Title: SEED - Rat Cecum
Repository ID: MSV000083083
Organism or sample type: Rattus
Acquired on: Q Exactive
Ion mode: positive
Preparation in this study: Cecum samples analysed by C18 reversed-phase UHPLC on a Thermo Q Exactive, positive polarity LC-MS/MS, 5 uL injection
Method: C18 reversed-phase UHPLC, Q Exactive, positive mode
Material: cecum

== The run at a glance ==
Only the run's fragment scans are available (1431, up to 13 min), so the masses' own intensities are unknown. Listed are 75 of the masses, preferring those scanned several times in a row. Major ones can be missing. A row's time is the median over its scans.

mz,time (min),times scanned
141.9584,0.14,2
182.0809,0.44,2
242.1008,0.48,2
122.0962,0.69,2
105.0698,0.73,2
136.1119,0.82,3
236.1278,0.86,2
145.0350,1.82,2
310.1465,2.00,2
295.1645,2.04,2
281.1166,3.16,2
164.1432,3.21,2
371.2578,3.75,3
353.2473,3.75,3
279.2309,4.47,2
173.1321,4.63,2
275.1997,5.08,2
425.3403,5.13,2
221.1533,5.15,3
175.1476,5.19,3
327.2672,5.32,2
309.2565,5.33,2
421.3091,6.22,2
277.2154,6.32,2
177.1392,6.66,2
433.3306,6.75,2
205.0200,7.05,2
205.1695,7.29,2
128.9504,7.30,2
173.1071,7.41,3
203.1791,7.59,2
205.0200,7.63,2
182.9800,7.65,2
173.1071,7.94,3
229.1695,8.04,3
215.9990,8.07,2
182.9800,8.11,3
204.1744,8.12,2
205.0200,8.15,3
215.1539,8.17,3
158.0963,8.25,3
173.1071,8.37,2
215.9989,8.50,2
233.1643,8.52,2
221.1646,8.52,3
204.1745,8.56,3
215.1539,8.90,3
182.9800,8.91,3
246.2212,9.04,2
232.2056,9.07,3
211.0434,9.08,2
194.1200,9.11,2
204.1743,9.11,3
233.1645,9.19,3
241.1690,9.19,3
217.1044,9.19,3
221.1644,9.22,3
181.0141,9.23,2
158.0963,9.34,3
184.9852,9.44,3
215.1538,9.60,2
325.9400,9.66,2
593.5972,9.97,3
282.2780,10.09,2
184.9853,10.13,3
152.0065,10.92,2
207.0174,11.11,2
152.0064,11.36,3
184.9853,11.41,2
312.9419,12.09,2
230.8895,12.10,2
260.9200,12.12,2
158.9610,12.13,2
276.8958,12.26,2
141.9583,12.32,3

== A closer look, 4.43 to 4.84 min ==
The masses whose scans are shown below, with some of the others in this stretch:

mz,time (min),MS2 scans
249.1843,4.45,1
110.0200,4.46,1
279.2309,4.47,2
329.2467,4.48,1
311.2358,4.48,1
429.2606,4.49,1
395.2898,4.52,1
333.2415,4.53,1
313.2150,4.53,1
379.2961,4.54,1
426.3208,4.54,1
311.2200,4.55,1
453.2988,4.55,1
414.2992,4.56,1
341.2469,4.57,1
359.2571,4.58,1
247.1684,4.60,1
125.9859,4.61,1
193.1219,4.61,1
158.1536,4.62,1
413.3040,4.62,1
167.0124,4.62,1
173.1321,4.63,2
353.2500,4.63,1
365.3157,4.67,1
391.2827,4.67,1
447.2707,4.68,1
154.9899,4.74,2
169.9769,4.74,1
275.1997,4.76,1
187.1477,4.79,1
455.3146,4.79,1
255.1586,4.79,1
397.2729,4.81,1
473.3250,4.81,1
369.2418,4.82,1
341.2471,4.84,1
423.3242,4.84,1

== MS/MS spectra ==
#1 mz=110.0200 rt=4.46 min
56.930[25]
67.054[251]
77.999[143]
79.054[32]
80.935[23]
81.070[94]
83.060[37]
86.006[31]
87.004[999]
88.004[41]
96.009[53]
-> Reads as inorganic or metal-containing ion. A better scan would help confirm this. Confidence 0.90.

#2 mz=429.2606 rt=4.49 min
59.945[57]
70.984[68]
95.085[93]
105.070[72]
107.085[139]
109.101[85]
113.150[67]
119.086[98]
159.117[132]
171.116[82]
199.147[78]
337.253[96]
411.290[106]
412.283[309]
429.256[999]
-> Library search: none. Formula: undetermined. Low-mass fragments fit 171.116 C13H15+, 159.117 C12H15+, 119.086 C9H11+, 109.101 C8H13+, 107.085 C8H11+, 105.070 C8H9+, 95.085 C7H11+.

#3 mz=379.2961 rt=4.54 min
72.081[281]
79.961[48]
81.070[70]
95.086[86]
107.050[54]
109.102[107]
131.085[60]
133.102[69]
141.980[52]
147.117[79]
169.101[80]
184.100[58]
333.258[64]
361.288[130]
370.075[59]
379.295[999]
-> Ion formula probably C22H39N2O3+. A better scan would help confirm this. Confidence 0.73.
Peak assignments: 72.081 C4H10N+ | 81.070 C6H9+ | 95.086 C7H11+ | 107.050 C7H7O+ | 109.102 C8H13+ | 131.085 C10H11+ | 133.102 C10H13+ | 147.117 C11H15+ | 169.101 C13H13+ | 184.100 C12H12N2+• | 379.295 C22H39N2O3+ (precursor)

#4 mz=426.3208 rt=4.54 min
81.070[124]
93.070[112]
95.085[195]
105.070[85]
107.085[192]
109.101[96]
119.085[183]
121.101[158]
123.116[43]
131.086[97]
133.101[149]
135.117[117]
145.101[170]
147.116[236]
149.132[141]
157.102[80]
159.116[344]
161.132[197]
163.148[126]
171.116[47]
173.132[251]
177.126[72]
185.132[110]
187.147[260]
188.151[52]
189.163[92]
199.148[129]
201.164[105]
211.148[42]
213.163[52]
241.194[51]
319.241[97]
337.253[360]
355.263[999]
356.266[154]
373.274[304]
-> [M+NH4]+ of C24H40O5, probably Muricholic acid, CC(CCC(=O)O)C1CCC2C3C(O)C(O)C4CC(O)CCC4(C)C3CCC12C. Confidence 0.72. Likely class: Steroids and steroid derivatives.
Possible structures for C24H40O5 [M+NH4]+ (probability): Muricholic acid, CC(CCC(=O)O)C1CCC2C3C(O)C(O)C4CC(O)CCC4(C)C3CCC12C 72% | CC(CCC(=O)O)C1CCC2C3C(O)CC4CC(O)CCC4(C)C3C(O)CC12C 5% | something else 23%
Peak assignments: 81.070 C6H9+ | 93.070 C7H9+ | 95.085 C7H11+ | 105.070 C8H9+ | 107.085 C8H11+ | 109.101 C8H13+ | 119.085 C9H11+ | 121.101 C9H13+ | 123.116 C9H15+ | 131.086 C10H11+ | 133.101 C10H13+ | 135.117 C10H15+ | 145.101 C11H13+ | 147.116 C11H15+ | 149.132 C11H17+ | 157.102 C12H13+ | 159.116 C12H15+ | 161.132 C12H17+ | 163.148 C12H19+ | 171.116 C13H15+ | 173.132 C13H17+ | 177.126 C12H17O+ | 185.132 C14H17+ | 187.147 C14H19+ | 189.163 C14H21+ | 199.148 C15H19+ | 201.164 C15H21+ | 211.148 C16H19+ | 213.163 C16H21+ | 337.253 C24H33O+ | 355.263 C24H35O2+ | 373.274 C24H37O3+

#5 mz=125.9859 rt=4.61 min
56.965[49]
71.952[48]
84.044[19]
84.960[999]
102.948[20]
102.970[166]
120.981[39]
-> Reads as calcium adduct ion (CaC3H4NO2+). Confidence 0.65.

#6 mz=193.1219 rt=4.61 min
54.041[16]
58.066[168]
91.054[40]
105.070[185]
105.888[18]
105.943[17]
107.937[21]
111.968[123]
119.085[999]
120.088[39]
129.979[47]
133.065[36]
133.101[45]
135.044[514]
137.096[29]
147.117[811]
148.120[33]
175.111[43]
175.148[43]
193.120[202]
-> Ion C12H17O2+, likely [M+H]+ of C12H16O2; structure open. Confidence 0.89.
Peak assignments: 91.054 C7H7+ | 105.070 C8H9+ | 119.085 C9H11+ | 133.101 C10H13+ | 135.044 C8H7O2+ | 147.117 C11H15+ | 175.111 C12H15O+ | 193.120 C12H17O2+ (precursor)

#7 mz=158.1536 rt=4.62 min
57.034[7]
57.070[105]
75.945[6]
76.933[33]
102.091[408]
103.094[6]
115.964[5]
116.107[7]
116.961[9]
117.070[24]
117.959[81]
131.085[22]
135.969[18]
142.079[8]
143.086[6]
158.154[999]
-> Ion C9H20NO+, likely [M+H]+ of C9H19NO; structure open. A better scan would help confirm this. Confidence 0.92.
Peak assignments: 57.070 C4H9+ | 102.091 C5H12NO+ | 158.154 C9H20NO+ (precursor)

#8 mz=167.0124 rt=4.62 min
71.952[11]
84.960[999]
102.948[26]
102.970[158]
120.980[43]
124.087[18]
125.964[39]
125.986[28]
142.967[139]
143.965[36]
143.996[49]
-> Reads as inorganic or metal-containing ion. Confidence 0.80.

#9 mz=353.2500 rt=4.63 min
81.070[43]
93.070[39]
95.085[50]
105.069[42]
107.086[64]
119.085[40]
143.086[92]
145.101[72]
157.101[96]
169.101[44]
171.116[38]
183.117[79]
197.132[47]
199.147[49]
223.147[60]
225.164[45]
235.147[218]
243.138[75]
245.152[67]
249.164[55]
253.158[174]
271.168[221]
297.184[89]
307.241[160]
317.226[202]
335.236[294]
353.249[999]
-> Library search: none. Formula: undetermined. Low-mass fragments fit 145.101 C11H13+, 143.086 C11H11+, 119.085 C9H11+, 107.086 C8H11+, 105.069 C8H9+, 95.085 C7H11+, 93.070 C7H9+, 81.070 C6H9+.

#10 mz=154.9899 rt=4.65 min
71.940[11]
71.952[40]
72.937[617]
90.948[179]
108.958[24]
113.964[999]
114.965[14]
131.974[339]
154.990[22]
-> Reads as inorganic or metal-containing ion. Confidence 0.80.

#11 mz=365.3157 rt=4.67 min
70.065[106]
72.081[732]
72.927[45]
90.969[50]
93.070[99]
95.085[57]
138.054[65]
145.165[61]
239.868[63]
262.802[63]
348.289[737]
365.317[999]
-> Tentatively the lipid FA 18:3;O amide of putrescine (C22H40N2O2, [M+H]+). Confidence 0.78.
Peak assignments: 70.065 C4H8N+ | 72.081 C4H10N+ | 93.070 C7H9+ | 95.085 C7H11+ | 138.054 C7H8NO2+ | 348.289 C22H38NO2+ | 365.317 C22H41N2O2+ (precursor)

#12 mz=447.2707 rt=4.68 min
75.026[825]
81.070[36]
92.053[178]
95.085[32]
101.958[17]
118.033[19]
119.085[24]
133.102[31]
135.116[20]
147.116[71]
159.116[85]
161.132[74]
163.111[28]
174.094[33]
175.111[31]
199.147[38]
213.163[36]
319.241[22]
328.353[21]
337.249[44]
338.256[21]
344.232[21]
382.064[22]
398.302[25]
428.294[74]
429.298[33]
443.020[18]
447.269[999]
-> Ion formula probably C24H40NaO6+. Another ion of the same compound would help confirm this.

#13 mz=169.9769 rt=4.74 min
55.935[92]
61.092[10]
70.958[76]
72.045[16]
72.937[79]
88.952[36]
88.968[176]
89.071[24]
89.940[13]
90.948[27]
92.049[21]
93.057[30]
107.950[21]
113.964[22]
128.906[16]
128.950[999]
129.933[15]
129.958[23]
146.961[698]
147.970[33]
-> Reads as inorganic or metal-containing ion. Confidence 0.80.

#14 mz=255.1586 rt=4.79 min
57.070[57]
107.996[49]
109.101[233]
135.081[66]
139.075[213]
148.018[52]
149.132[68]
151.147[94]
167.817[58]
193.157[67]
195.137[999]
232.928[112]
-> Ion C14H23O4+, likely [M+H]+ of C14H22O4; structure open. Confidence 0.87.
Peak assignments: 57.070 C4H9+ | 109.101 C8H13+ | 135.081 C9H11O+ | 139.075 C8H11O2+ | 149.132 C11H17+ | 151.147 C11H19+ | 195.137 C12H19O2+

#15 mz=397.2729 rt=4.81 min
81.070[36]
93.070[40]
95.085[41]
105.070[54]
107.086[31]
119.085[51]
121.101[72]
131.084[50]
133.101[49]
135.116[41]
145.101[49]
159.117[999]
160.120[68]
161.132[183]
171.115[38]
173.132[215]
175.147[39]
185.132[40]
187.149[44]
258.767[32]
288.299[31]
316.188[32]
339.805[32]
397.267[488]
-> Ion formula probably C26H37O3+. Confidence 0.58.
Peak assignments: 95.085 C7H11+ | 105.070 C8H9+ | 119.085 C9H11+ | 121.101 C9H13+ | 131.084 C10H11+ | 133.101 C10H13+ | 135.116 C10H15+ | 145.101 C11H13+ | 159.117 C12H15+ | 161.132 C12H17+ | 173.132 C13H17+ | 187.149 C14H19+

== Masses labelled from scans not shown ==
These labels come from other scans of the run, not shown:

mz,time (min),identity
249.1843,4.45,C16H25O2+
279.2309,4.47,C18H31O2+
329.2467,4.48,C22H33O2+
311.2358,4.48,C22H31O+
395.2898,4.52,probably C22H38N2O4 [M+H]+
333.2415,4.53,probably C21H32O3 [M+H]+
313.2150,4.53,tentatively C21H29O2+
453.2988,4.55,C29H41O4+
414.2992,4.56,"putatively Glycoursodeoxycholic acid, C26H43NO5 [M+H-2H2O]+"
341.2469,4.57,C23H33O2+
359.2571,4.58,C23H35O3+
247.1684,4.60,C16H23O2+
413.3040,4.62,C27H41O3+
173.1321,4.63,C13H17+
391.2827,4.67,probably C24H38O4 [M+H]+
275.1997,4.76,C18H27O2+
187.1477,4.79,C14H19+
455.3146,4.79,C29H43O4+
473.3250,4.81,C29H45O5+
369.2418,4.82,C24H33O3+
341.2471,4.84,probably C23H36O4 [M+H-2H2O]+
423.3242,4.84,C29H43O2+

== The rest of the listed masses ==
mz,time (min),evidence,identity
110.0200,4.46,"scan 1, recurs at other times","probably an inorganic or metal-containing ion (perhaps background, or a peak's tail)"
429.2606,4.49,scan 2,unlabelled
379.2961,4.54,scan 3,tentatively C22H39N2O3+
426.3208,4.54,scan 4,"likely Muricholic acid, C24H40O5 [M+NH4]+"
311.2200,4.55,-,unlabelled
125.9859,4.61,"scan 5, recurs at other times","probably a calcium adduct ion (perhaps background, or a peak's tail)"
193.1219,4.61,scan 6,probably C12H16O2 [M+H]+
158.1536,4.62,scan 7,probably C9H19NO [M+H]+
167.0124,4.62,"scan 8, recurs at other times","probably an inorganic or metal-containing ion (perhaps background, or a peak's tail)"
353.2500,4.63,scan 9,unlabelled
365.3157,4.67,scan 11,"tentatively FA 18:3;O amide of putrescine, C22H40N2O2 [M+H]+"
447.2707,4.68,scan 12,tentatively C24H40NaO6+
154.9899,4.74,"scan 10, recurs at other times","probably an inorganic or metal-containing ion (perhaps background, or a peak's tail)"
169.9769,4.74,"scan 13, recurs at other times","probably an inorganic or metal-containing ion (perhaps background, or a peak's tail)"
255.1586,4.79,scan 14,probably C14H22O4 [M+H]+
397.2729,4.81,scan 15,tentatively C26H37O3+